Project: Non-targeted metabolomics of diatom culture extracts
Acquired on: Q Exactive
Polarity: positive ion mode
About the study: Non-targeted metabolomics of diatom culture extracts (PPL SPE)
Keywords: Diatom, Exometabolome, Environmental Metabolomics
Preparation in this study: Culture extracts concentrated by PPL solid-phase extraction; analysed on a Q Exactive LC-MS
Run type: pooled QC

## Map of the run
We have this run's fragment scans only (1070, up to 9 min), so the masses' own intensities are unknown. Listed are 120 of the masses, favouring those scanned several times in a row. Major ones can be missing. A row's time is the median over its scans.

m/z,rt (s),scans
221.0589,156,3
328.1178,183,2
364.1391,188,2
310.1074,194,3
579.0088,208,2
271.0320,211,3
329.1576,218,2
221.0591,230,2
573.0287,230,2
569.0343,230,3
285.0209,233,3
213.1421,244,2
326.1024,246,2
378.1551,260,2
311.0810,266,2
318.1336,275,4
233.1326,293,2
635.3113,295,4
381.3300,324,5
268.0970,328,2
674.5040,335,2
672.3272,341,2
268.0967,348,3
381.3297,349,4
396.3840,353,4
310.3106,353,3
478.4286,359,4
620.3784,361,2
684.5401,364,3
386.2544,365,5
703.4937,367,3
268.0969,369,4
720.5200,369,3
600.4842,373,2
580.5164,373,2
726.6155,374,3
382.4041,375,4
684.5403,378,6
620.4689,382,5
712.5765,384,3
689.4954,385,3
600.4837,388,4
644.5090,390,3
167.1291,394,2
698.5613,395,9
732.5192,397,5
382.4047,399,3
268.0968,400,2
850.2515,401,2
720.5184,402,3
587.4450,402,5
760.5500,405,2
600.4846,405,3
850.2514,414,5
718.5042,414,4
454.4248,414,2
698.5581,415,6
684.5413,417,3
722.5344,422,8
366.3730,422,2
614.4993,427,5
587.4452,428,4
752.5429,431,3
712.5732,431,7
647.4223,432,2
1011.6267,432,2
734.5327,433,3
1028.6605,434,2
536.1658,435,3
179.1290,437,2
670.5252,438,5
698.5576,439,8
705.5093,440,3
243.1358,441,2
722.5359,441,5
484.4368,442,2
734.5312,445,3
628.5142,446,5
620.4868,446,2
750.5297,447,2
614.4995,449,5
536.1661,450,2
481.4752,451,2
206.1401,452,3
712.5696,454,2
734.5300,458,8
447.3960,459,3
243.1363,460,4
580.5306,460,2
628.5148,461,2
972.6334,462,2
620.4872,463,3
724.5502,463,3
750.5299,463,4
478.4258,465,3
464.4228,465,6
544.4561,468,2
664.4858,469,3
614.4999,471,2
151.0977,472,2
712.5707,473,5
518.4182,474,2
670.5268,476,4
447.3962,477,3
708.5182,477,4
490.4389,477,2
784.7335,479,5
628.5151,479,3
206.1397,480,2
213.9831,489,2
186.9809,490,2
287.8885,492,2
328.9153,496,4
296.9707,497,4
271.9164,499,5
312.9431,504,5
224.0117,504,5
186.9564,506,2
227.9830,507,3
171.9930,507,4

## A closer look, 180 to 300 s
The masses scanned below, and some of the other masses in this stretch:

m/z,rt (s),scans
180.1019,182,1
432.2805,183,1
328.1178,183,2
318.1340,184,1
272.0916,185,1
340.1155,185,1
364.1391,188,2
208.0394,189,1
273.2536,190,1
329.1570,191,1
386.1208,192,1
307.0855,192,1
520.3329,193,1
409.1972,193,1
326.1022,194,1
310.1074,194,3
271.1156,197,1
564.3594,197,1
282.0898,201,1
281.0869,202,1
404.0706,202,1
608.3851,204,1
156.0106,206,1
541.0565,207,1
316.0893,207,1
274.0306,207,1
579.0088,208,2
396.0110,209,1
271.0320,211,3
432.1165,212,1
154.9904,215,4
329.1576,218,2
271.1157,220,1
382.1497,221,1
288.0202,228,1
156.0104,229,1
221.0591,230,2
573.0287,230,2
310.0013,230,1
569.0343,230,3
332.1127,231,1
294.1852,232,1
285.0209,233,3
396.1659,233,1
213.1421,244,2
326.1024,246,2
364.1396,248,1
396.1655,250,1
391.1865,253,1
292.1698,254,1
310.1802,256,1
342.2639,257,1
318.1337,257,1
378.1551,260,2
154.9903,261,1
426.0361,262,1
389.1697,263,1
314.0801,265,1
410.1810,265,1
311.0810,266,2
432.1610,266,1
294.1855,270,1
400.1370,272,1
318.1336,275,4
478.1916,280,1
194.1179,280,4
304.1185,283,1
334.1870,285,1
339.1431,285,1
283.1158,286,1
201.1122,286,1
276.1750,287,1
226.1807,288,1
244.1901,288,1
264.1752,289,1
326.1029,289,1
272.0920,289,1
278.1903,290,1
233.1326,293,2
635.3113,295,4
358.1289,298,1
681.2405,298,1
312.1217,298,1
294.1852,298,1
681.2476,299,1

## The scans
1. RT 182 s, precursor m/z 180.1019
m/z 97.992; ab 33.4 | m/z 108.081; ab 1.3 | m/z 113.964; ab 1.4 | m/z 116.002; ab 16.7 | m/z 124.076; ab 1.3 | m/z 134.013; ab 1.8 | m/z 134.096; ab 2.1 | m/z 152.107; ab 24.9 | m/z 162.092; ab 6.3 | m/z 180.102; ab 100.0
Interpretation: Ion formula probably C10H14NO2+.

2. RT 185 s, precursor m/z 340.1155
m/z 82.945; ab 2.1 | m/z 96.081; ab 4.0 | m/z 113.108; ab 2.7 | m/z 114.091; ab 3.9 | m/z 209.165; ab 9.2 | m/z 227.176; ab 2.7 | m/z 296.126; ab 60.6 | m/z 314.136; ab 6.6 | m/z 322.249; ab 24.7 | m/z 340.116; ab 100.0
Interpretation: C17H19NNaO5+; most likely C17H19NO5 as [M+Na]+. No structure assigned. This ion alone may not settle the call. Confidence 0.82.
Peak assignments:
  96.081 = C6H10N+
  114.091 = C6H12NO+
  296.126 = C16H19NNaO3+ (loss of CO2)
  340.116 = C17H19NNaO5+ (precursor)

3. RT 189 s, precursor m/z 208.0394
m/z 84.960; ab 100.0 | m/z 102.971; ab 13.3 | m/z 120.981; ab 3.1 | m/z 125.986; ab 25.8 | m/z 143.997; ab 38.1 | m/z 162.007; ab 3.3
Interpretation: Probably not a sample metabolite as such: calcium adduct ion, CaC7H10N3O2+. Confidence 0.80.

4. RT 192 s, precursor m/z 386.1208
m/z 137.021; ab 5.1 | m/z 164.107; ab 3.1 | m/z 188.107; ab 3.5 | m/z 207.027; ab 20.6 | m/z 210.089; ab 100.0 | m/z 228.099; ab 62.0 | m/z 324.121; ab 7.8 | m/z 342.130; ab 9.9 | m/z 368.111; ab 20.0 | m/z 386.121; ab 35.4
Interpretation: Ion formula probably C18H21NNaO7+. Confidence 0.71.
Peak assignments:
  137.021 = C5H6NaO3+
  207.027 = C8H8NaO5+
  210.089 = C12H13NNaO+
  228.099 = C12H15NNaO2+
  324.121 = C17H19NNaO4+ (loss of CH2O3)
  368.111 = C18H19NNaO6+ (loss of H2O)
  386.121 = C18H21NNaO7+ (precursor)

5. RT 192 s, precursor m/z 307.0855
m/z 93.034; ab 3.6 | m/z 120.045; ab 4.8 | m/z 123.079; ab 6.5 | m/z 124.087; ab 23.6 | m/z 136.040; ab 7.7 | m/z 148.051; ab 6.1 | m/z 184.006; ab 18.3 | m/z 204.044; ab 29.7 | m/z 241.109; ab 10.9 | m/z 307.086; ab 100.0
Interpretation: Likely Cc1cc(C)nc(NS(=O)(=O)c2ccc(NC=O)cc2)n1 (C13H14N4O3S, [M+H]+). Confidence 0.73. Likely class: Benzene and substituted derivatives.
Ranked candidates for C13H14N4O3S [M+H]+:
  Cc1cc(C)nc(NS(=O)(=O)c2ccc(NC=O)cc2)n1 (73%)
  none of these (27%)
Peak assignments:
  93.034 = C6H5O+
  120.045 = C7H6NO+ (*c1ccc(NC=O)cc1)
  123.079 = C6H9N3+•
  124.087 = C6H10N3+ (*Nc1nc(C)cc(C)n1)
  136.040 = C7H6NO2+
  148.051 = C7H6N3O+
  184.006 = C7H6NO3S+ (*S(=O)(=O)c1ccc(NC=O)cc1)
  204.044 = C6H10N3O3S+
  241.109 = C13H13N4O+ (loss of H2O2S)
  307.086 = C13H15N4O3S+ (precursor)

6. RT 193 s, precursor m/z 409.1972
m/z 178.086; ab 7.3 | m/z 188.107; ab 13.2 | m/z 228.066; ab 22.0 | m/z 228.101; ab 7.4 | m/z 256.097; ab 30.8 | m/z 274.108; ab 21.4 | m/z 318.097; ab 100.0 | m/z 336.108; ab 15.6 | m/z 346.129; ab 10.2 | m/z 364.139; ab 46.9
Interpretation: Mass differences fit C2H7N to 364.139.

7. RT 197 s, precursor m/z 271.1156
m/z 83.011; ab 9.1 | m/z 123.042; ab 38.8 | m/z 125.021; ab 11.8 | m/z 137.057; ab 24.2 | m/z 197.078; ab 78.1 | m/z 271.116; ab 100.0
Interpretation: Ion formula probably C11H20NaO6+. Confidence 0.52.
Peak assignments:
  83.011 = C2H4NaO2+
  123.042 = C5H8NaO2+
  125.021 = C4H6NaO3+
  137.057 = C6H10NaO2+
  197.078 = C8H14NaO4+ (loss of C3H6O2)
  271.116 = C11H20NaO6+ (precursor)

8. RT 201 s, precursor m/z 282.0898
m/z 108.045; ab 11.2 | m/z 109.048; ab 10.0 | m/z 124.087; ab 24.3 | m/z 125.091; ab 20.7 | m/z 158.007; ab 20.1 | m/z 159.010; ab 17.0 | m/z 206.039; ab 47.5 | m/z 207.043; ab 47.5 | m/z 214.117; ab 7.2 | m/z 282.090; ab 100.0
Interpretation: Low-mass fragments fit 124.087 C6H10N3+, 108.045 C6H6NO+.

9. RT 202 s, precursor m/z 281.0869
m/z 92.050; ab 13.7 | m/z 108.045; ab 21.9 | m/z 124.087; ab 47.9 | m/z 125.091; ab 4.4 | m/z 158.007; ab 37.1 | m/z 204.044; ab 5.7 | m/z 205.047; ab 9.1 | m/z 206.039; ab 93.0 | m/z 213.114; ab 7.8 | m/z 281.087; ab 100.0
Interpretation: Low-mass fragments fit 124.087 C6H10N3+, 108.045 C6H6NO+, 92.050 C6H6N+.

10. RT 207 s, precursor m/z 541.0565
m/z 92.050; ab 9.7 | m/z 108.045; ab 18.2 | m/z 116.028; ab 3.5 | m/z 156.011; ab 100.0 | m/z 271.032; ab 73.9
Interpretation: Possibly a dimer of the ion at 271.032. Low-mass fragments fit 108.045 C6H6NO+, 92.050 C6H6N+.

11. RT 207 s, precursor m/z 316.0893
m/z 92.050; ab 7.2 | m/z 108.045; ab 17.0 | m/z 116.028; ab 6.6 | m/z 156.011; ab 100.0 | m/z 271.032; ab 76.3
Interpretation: Mass differences fit C2H7N to 271.032. Low-mass fragments fit 108.045 C6H6NO+, 92.050 C6H6N+.

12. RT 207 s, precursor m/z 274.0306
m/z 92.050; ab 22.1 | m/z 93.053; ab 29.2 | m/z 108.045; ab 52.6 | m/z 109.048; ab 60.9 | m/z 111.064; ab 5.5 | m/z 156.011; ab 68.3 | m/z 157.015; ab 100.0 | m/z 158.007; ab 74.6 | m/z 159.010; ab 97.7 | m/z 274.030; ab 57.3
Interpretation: Low-mass fragments fit 108.045 C6H6NO+, 92.050 C6H6N+.

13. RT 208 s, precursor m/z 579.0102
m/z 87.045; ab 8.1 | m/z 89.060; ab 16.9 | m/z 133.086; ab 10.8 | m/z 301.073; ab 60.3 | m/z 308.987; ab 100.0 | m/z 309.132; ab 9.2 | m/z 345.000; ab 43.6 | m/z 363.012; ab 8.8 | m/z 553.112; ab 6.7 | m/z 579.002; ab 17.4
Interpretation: Low-mass fragments fit 133.086 C6H13O3+, 89.060 C4H9O2+, 87.045 C4H7O2+.

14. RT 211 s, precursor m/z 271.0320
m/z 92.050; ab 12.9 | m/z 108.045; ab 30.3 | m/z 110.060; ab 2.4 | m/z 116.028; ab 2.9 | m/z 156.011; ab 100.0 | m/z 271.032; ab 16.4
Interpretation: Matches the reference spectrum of sulfamethizole. Formula C9H10N4O2S2, ion [M+H]+, structure Cc1nnc(NS(=O)(=O)c2ccc(N)cc2)s1.
Peak assignments:
  92.050 = C6H6N+ (*c1ccc(N)cc1)
  108.045 = C6H6NO+
  110.060 = C6H8NO+
  116.028 = C3H6N3S+
  156.011 = C6H6NO2S+ (*S(=O)(=O)c1ccc(N)cc1)
  271.032 = C9H11N4O2S2+ (precursor)

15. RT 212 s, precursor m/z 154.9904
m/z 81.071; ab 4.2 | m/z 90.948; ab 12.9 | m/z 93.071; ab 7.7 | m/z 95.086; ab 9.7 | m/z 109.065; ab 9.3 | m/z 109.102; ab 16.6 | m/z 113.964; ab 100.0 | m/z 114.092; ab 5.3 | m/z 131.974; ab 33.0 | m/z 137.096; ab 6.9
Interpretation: Probably not a sample metabolite as such: iron adduct ion, FeC4H7N2O+. Confidence 0.92.

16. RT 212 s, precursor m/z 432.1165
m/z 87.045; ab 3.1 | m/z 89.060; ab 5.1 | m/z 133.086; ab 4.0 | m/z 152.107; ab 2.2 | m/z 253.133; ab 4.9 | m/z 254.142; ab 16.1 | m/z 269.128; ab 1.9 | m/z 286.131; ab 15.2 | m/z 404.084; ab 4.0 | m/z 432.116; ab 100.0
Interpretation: Low-mass fragments fit 133.086 C6H13O3+, 89.060 C4H9O2+, 87.045 C4H7O2+.

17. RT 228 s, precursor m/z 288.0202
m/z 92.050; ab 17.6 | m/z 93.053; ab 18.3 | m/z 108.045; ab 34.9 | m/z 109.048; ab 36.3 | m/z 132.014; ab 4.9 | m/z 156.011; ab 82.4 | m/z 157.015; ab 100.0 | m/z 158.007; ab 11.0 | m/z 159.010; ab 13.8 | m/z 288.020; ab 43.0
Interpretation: The ion is C10H11ClN3O3S+. Confidence 0.94.
Peak assignments:
  92.050 = C6H6N+
  108.045 = C6H6NO+
  156.011 = C6H6NO2S+
  159.010 = C4H5N3O2S+•
  288.020 = C10H11ClN3O3S+ (precursor)

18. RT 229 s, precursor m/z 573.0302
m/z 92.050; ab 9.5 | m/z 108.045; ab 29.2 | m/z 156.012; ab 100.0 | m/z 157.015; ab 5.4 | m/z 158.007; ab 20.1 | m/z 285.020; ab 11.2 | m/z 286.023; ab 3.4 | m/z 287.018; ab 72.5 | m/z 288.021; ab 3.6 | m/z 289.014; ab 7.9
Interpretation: Possibly a dimer of the ion at 287.018. Low-mass fragments fit 108.045 C6H6NO+, 92.050 C6H6N+.

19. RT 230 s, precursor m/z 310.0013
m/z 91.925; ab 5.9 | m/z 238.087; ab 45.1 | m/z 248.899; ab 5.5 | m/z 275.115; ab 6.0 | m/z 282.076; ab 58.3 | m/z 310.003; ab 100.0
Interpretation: The ion is C10H10ClN3NaO3S+. This ion alone may not settle the call.

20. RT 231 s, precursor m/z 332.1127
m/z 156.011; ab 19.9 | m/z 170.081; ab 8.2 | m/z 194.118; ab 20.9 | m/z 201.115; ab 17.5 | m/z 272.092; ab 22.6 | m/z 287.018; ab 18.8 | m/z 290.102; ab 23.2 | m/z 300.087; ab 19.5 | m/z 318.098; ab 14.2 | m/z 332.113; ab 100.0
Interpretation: Ion formula probably C17H18NO6+. Confidence 0.60.
Peak assignments:
  170.081 = C8H12NO3+
  201.115 = C13H15NO+•
  272.092 = C15H14NO4+ (loss of C2H4O2)
  290.102 = C15H16NO5+ (loss of C2H2O)
  300.087 = C16H14NO5+ (loss of CH4O)
  318.098 = C16H16NO6+ (loss of CH2)
  332.113 = C17H18NO6+ (precursor)

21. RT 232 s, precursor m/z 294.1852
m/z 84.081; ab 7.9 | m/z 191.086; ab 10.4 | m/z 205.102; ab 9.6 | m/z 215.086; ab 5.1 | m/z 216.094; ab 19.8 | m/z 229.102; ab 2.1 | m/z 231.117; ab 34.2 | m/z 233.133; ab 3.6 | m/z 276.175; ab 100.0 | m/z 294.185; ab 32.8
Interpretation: Likely E-10-Hydroxyamitriptyline, CN(C)CCC=C1c2ccccc2CC(O)c2ccccc21 (C20H23NO, [M+H]+). Confidence 0.74.
Ranked candidates for C20H23NO [M+H]+:
  E-10-Hydroxyamitriptyline, CN(C)CCC=C1c2ccccc2CC(O)c2ccccc21 (74%)
  CN(C)CCCC1(O)C=c2ccccc2=Cc2ccccc21 (4%)
  CN(C)CCCC1(O)c2ccccc2C=Cc2ccccc21 (4%)
  none of these (18%)
Peak assignments:
  84.081 = C5H10N+
  191.086 = C15H11+
  205.102 = C16H13+ (loss of C4H11NO)
  216.094 = C17H12+•
  231.117 = C18H15+
  276.175 = C20H22N+ (loss of H2O)
  294.185 = C20H24NO+ (precursor)

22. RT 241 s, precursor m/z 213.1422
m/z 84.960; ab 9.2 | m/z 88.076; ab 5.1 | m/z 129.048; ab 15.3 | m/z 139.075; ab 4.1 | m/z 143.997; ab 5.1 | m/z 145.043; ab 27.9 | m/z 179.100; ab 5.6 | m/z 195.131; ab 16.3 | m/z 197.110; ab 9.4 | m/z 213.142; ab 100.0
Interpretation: Unknown.

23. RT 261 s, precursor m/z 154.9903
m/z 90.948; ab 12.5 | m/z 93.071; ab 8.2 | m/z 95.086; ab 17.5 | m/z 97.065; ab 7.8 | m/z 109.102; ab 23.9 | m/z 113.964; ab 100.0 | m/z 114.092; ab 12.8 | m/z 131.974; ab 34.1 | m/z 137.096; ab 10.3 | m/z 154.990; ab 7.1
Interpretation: Probably not a sample metabolite as such: iron adduct ion, FeC4H7N2O+. Confidence 0.92.

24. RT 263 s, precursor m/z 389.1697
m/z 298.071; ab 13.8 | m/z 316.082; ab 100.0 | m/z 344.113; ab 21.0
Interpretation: Ion formula probably C20H25N2O6+. Confidence 0.55.
Peak assignments:
  316.082 = C16H14NO6+ (loss of C4H11N)
  344.113 = C18H18NO6+ (loss of C2H7N)

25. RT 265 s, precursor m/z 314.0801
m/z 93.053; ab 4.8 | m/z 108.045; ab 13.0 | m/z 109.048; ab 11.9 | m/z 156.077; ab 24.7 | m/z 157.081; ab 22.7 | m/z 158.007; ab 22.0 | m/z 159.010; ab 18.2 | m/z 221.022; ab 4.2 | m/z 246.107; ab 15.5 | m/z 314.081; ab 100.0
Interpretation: Low-mass fragments fit 156.077 C6H10N3O2+, 108.045 C6H6NO+.

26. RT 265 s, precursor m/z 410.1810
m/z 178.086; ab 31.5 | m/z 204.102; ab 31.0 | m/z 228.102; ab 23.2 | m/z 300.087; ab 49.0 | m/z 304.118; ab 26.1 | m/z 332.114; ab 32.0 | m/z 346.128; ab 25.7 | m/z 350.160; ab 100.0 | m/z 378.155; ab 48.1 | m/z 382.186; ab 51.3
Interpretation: C20H28NO8+; most likely C20H27NO8 as [M+H]+. No structure assigned. Confidence 0.85.
Peak assignments:
  178.086 = C10H12NO2+
  204.102 = C12H14NO2+
  228.102 = C14H14NO2+
  304.118 = C16H18NO5+
  332.114 = C17H18NO6+
  346.128 = C18H20NO6+
  350.160 = C18H24NO6+ (loss of C2H4O2)
  378.155 = C19H24NO7+ (loss of CH4O)
  382.186 = C19H28NO7+ (loss of CO)

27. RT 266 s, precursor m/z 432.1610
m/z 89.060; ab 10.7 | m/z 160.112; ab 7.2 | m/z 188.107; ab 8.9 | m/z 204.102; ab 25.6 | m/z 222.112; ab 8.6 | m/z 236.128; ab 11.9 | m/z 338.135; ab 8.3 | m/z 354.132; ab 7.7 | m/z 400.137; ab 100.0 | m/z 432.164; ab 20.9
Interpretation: Ion formula probably C20H27NNaO8+. This ion alone may not settle the call. Confidence 0.80.
Peak assignments:
  89.060 = C4H9O2+
  160.112 = C11H14N+
  188.107 = C12H14NO+
  204.102 = C12H14NO2+
  222.112 = C12H16NO3+
  236.128 = C13H18NO3+
  354.132 = C18H21NNaO5+ (loss of C2H6O3)
  400.137 = C19H23NNaO7+ (loss of CH4O)
  432.164 = C20H27NNaO8+ (precursor)

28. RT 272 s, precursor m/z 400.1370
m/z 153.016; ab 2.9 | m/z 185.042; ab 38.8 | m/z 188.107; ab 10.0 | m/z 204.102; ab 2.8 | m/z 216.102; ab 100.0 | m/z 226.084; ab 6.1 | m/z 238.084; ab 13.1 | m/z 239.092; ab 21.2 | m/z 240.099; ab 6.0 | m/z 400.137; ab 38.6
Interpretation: C19H23NNaO7+; most likely C19H23NO7 as [M+Na]+. No structure assigned. Confidence 0.85.
Peak assignments:
  185.042 = C6H10NaO5+
  188.107 = C12H14NO+
  216.102 = C13H14NO2+
  226.084 = C12H13NNaO2+
  238.084 = C13H13NNaO2+
  239.092 = C12H15O5+
  240.099 = C13H15NNaO2+
  400.137 = C19H23NNaO7+ (precursor)

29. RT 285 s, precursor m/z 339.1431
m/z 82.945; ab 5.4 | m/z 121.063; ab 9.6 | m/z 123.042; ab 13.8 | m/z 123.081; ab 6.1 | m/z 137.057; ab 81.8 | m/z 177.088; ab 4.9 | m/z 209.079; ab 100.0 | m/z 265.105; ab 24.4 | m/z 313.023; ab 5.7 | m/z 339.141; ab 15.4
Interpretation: C15H24NaO7+; most likely C15H24O7 as [M+Na]+. No structure assigned. Confidence 0.93.
Peak assignments:
  121.063 = C6H10NaO+
  123.042 = C5H8NaO2+
  123.081 = C8H11O+
  137.057 = C6H10NaO2+
  177.088 = C9H14NaO2+
  209.079 = C9H14NaO4+
  265.105 = C12H18NaO5+ (loss of C3H6O2)
  339.141 = C15H24NaO7+ (precursor)

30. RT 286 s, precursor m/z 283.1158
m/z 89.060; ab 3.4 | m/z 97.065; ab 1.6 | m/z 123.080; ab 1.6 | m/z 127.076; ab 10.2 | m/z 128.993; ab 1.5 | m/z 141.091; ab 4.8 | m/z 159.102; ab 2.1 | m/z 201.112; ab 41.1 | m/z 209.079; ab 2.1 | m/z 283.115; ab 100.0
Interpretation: Ion formula probably C12H20NaO6+. Confidence 0.76.
Ranked candidates for C12H20O6 [M+Na]+:
  COC1(C)CC(OC(C)=O)OC(C)C1OC(C)=O (10%)
  2,2-bis(acetyloxymethyl)butyl acetate, CCC(COC(C)=O)(COC(C)=O)COC(C)=O (7%)
  none of these (83%)
Peak assignments:
  89.060 = C4H9O2+
  127.076 = C7H11O2+
  141.091 = C8H13O2+
  159.102 = C8H15O3+
  201.112 = C10H17O4+ (loss of C2H3NaO2)
  209.079 = C9H14NaO4+ (loss of C3H6O2)
  283.115 = C12H20NaO6+ (precursor)

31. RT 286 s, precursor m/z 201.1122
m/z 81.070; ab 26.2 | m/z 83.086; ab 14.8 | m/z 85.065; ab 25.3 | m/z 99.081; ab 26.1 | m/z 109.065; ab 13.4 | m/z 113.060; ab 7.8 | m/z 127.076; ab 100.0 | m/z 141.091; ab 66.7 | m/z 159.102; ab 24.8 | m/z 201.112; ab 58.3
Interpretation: The ion is C10H17O4+. Confidence 0.99.
Peak assignments:
  81.070 = C6H9+
  83.086 = C6H11+
  85.065 = C5H9O+
  99.081 = C6H11O+
  109.065 = C7H9O+ (loss of C3H8O3)
  113.060 = C6H9O2+ (loss of C4H8O2)
  127.076 = C7H11O2+ (loss of C3H6O2)
  141.091 = C8H13O2+ (loss of C2H4O2)
  159.102 = C8H15O3+ (loss of C2H2O)
  201.112 = C10H17O4+ (precursor)

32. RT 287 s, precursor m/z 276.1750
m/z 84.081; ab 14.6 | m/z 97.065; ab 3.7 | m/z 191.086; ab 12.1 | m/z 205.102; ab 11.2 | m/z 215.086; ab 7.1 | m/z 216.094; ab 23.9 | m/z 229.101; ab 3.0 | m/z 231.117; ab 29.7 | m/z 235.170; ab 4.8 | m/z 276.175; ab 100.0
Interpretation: Likely cyclobenzaprine, CN(C)CCC=C1c2ccccc2C=Cc2ccccc21 (C20H21N, [M+H]+). Confidence 0.73.
Ranked candidates for C20H21N [M+H]+:
  cyclobenzaprine, CN(C)CCC=C1c2ccccc2C=Cc2ccccc21 (73%)
  none of these (27%)
Peak assignments:
  84.081 = C5H10N+
  191.086 = C15H11+ (loss of C5H11N)
  205.102 = C16H13+ (*C=C1c2ccccc2C=Cc2ccccc21)
  216.094 = C17H12+•
  231.117 = C18H15+ (loss of C2H7N)
  276.175 = C20H22N+ (precursor)

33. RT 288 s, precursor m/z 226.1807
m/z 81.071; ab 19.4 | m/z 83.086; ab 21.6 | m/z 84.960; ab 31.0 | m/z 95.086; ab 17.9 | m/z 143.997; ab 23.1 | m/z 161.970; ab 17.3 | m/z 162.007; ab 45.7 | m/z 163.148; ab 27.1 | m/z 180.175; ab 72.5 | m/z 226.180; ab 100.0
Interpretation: Ion formula probably C13H24NO2+. Confidence 0.80.
Peak assignments:
  81.071 = C6H9+
  83.086 = C6H11+
  95.086 = C7H11+
  163.148 = C12H19+ (loss of CH5NO2)
  180.175 = C12H22N+ (loss of CH2O2)
  226.180 = C13H24NO2+ (precursor)

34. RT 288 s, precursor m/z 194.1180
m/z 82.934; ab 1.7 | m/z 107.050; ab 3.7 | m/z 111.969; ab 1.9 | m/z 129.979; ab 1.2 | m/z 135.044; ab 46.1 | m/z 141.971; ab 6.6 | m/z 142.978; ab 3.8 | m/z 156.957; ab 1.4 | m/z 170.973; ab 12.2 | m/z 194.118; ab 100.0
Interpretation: Ion formula probably C11H16NO2+. The call may need more than this one scan. Confidence 0.76.
Peak assignments:
  107.050 = C7H7O+ (loss of C4H9NO)
  135.044 = C8H7O2+ (loss of C3H9N)
  194.118 = C11H16NO2+ (precursor)

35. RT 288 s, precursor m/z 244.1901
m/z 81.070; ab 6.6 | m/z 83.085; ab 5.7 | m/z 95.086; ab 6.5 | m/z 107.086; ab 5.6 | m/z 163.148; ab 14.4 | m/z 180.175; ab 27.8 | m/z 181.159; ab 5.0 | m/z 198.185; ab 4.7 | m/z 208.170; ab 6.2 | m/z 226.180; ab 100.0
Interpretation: C13H26NO3+; most likely C13H25NO3 as [M+H]+. No structure assigned. Confidence 0.99. Likely class: Fatty Acyls.
Ranked candidates for C13H25NO3 [M+H]+:
  13-amino-13-oxotridecanoic acid, NC(=O)CCCCCCCCCCCC(=O)O (in silico) (21%)
  none of these (79%)
Peak assignments:
  81.070 = C6H9+
  83.085 = C6H11+
  95.086 = C7H11+
  107.086 = C8H11+
  163.148 = C12H19+
  180.175 = C12H22N+ (loss of CH2O2 + H2O)
  181.159 = C12H21O+ (loss of CH5NO2)
  198.185 = C12H24NO+ (loss of CH2O2)
  208.170 = C13H22NO+ (loss of 2 H2O)
  226.180 = C13H24NO2+ (loss of H2O)

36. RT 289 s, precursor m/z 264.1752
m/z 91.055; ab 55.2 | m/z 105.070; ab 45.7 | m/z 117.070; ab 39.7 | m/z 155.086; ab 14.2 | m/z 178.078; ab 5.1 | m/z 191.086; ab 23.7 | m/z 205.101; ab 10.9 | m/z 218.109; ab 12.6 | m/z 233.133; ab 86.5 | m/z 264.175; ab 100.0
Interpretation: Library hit: Nortriptyline; C19H21N; [M+H]+; c1ccc2c(c1)C(=CCCNC)c1ccccc1CC2. Stereochemistry is not determined. Compound class: Benzenoids / Dibenzocycloheptenes.
Peak assignments:
  91.055 = C7H7+ benzyl/tropylium
  105.070 = C8H9+
  117.070 = C9H9+
  155.086 = C12H11+
  191.086 = C15H11+ (loss of C4H11N)
  205.101 = C16H13+ (*C=C1c2ccccc2CCc2ccccc21)
  218.109 = C17H14+•
  233.133 = C18H17+ (loss of CH5N)
  264.175 = C19H22N+ (precursor)

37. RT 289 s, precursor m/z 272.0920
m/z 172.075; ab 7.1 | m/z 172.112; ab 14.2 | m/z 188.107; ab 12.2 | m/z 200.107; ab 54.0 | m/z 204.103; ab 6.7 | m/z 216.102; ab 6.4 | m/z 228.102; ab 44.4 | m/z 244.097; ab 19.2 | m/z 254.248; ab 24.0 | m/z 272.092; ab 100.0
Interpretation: The ion is C15H14NO4+. Confidence 0.99.
Peak assignments:
  172.075 = C11H10NO+
  172.112 = C12H14N+ (loss of C3O4)
  188.107 = C12H14NO+ (loss of C3O3)
  200.107 = C13H14NO+ (loss of C2O3)
  216.102 = C13H14NO2+ (loss of C2O2)
  228.102 = C14H14NO2+ (loss of CO2)
  244.097 = C14H14NO3+ (loss of CO)
  272.092 = C15H14NO4+ (precursor)

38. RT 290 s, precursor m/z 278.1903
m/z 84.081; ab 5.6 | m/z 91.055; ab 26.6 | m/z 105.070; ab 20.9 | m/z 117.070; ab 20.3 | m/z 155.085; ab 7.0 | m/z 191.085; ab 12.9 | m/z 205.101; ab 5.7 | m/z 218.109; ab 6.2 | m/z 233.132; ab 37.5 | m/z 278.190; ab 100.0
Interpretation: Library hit: Amitriptyline; C20H23N; [M+H]+; c1cccc2c1CCc1ccccc1C2=CCCN(C)C.
Peak assignments:
  84.081 = C5H10N+
  91.055 = C7H7+ benzyl/tropylium
  105.070 = C8H9+
  117.070 = C9H9+
  155.085 = C12H11+
  191.085 = C15H11+ (loss of C5H13N)
  205.101 = C16H13+ (*C=C1c2ccccc2CCc2ccccc21)
  218.109 = C17H14+•
  233.132 = C18H17+ (loss of C2H7N)
  278.190 = C20H24N+ (precursor)

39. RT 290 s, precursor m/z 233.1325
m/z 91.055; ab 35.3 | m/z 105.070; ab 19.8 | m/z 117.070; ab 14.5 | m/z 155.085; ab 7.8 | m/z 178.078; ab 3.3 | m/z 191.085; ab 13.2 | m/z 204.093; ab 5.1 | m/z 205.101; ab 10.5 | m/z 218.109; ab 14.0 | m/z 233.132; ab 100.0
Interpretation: The ion is C18H17+. Confidence 1.00.
Peak assignments:
  91.055 = C7H7+
  105.070 = C8H9+
  117.070 = C9H9+
  155.085 = C12H11+ (loss of C6H6)
  191.085 = C15H11+ (loss of C3H6)
  204.093 = C16H12+•
  205.101 = C16H13+ (loss of C2H4)
  218.109 = C17H14+•
  233.132 = C18H17+ (precursor)

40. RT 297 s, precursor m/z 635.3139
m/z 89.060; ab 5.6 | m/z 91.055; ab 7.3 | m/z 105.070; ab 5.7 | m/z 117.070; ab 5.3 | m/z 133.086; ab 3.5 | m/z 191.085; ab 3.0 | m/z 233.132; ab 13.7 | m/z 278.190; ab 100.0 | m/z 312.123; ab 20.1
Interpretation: Low-mass fragments fit 117.070 C9H9+, 105.070 C8H9+, 91.055 C7H7+, 89.060 C4H9O2+.

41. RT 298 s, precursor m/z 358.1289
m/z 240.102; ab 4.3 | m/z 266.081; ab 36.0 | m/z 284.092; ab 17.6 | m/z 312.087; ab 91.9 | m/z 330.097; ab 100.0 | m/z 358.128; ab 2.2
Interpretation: C19H20NO6+; most likely C19H19NO6 as [M+H]+. No structure assigned. Confidence 0.87.
Ranked candidates for C19H19NO6 [M+H]+:
  CCOC(=O)c1cn2c(cc1=O)-c1cc3c(cc1CC2)OCC(O)CO3 (10%)
  none of these (90%)
Peak assignments:
  240.102 = C15H14NO2+
  266.081 = C16H12NO3+ (loss of C3H8O3)
  284.092 = C16H14NO4+ (loss of C3H6O2)
  312.087 = C17H14NO5+ (loss of C2H6O)
  330.097 = C17H16NO6+ (loss of C2H4)
  358.128 = C19H20NO6+ (precursor)

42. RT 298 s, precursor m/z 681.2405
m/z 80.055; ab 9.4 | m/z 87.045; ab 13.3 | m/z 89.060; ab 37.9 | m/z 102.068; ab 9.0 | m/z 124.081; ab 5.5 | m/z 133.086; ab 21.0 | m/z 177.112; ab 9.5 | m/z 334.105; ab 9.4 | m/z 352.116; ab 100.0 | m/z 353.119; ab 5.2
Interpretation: Low-mass fragments fit 89.060 C4H9O2+, 87.045 C4H7O2+.

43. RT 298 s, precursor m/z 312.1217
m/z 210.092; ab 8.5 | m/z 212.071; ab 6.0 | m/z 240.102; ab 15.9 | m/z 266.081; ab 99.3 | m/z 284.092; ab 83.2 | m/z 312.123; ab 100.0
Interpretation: C18H18NO4+; most likely C18H17NO4 as [M+H]+. No structure assigned. Confidence 0.94.
Peak assignments:
  210.092 = C14H12NO+
  212.071 = C13H10NO2+
  240.102 = C15H14NO2+ (loss of C3H4O2)
  266.081 = C16H12NO3+ (loss of C2H6O)
  284.092 = C16H14NO4+ (loss of C2H4)
  312.123 = C18H18NO4+ (precursor)

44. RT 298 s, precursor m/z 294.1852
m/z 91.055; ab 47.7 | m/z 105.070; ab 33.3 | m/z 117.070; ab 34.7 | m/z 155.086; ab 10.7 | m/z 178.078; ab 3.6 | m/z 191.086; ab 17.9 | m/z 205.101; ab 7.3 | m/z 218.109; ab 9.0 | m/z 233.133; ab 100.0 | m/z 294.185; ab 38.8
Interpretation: The ion is C20H24NO+. Confidence 1.00. Likely class: Dibenzocycloheptenes.
Peak assignments:
  91.055 = C7H7+
  105.070 = C8H9+
  117.070 = C9H9+
  155.086 = C12H11+
  191.086 = C15H11+
  205.101 = C16H13+ (loss of C4H11NO)
  233.133 = C18H17+ (loss of C2H7NO)
  294.185 = C20H24NO+ (precursor)

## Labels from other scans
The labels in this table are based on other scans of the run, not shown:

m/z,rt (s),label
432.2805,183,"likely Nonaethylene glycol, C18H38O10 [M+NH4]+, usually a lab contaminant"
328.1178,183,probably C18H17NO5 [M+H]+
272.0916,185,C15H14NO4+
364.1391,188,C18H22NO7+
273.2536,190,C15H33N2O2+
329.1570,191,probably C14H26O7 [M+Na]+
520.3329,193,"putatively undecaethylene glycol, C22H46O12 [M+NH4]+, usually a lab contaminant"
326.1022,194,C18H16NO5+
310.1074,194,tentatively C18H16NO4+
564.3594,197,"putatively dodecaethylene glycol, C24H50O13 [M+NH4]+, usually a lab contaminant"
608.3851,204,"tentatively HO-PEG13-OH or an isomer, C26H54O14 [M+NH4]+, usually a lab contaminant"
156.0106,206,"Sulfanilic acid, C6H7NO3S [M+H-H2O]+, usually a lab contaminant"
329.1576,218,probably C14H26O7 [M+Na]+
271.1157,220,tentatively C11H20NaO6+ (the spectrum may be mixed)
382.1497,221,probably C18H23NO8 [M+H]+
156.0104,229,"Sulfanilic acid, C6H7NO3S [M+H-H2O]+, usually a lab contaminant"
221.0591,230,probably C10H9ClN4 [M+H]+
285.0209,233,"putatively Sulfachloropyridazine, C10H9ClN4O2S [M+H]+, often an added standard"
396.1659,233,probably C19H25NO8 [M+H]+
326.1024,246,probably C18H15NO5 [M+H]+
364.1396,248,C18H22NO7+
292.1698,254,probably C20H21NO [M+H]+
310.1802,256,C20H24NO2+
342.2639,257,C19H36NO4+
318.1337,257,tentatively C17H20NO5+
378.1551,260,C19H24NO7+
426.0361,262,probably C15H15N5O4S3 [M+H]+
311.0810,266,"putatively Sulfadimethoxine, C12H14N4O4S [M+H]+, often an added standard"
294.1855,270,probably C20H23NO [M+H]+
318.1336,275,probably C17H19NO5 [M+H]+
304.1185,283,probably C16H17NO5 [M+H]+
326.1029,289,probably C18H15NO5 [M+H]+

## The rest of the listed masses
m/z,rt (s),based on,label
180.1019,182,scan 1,tentatively C10H14NO2+
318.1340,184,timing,probably [M+H]+ of the molecule that gives 340.1155 (C17H19NO5)
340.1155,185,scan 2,probably C17H19NO5 [M+Na]+
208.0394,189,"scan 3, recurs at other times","probably a calcium adduct ion (perhaps background, or a peak's tail)"
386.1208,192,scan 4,tentatively C18H21NNaO7+
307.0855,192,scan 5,"likely Cc1cc(C)nc(NS(=O)(=O)c2ccc(NC=O)cc2)n1, C13H14N4O3S [M+H]+"
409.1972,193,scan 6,unknown
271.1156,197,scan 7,tentatively C11H20NaO6+
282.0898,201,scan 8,unknown
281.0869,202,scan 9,unknown
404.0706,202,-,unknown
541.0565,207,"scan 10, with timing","probably [2M+H]+ of the molecule that gives 271.0320 (putatively sulfamethizole), often an added standard"
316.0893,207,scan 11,unknown
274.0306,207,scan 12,unknown
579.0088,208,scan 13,unknown
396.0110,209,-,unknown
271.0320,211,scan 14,"putatively sulfamethizole, C9H10N4O2S2 [M+H]+, often an added standard"
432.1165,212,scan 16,unknown
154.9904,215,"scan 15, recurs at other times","probably an iron adduct ion (perhaps background, or a peak's tail)"
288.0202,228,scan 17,C10H11ClN3O3S+
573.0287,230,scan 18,unknown
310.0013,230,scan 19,probably C10H10ClN3NaO3S+
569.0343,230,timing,"probably [2M+H]+ of the molecule that gives 285.0209 (putatively Sulfachloropyridazine), often an added standard"
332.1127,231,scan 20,tentatively C17H18NO6+
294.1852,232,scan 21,"likely E-10-Hydroxyamitriptyline, C20H23NO [M+H]+"
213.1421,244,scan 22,unknown
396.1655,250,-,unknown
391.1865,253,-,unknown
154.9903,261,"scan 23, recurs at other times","probably an iron adduct ion (perhaps background, or a peak's tail)"
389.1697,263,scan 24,tentatively C20H25N2O6+
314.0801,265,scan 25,unknown
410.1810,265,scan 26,probably C20H27NO8 [M+H]+
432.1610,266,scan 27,tentatively C20H27NNaO8+
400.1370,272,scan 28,probably C19H23NO7 [M+Na]+
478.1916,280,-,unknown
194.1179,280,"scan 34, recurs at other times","tentatively C11H16NO2+ (perhaps background, or a peak's tail)"
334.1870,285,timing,probably [M+NH4]+ of the molecule that gives 339.1431 (C15H24O7)
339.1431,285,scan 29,probably C15H24O7 [M+Na]+
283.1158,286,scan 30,tentatively C12H20NaO6+
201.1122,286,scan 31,C10H17O4+
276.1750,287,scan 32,"likely cyclobenzaprine, C20H21N [M+H]+"
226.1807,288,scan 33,tentatively C13H24NO2+
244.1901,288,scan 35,probably C13H25NO3 [M+H]+
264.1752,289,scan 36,"putatively Nortriptyline, C19H21N [M+H]+"
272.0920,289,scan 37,C15H14NO4+
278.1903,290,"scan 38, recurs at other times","putatively Amitriptyline, C20H23N [M+H]+ (perhaps background, or a peak's tail)"
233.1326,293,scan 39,C18H17+
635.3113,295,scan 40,unknown
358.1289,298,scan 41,probably C19H19NO6 [M+H]+
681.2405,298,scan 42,unknown
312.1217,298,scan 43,probably C18H17NO4 [M+H]+
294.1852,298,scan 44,C20H24NO+
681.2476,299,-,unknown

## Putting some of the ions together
- At 185 s, 2 masses probably come from one molecule, C17H19NO5: 340.1155 [M+Na]+ and 318.1340 [M+H]+.
- At 211 s, 2 masses probably come from one molecule, putatively sulfamethizole (C9H10N4O2S2), often an added standard: 271.0320 [M+H]+ and 541.0565 [2M+H]+.
- At 233 s, 2 masses probably come from one molecule, putatively Sulfachloropyridazine (C10H9ClN4O2S), often an added standard: 285.0209 [M+H]+ and 569.0343 [2M+H]+.
- At 285 s, 2 masses probably come from one molecule, C15H24O7: 339.1431 [M+Na]+ and 334.1870 [M+NH4]+.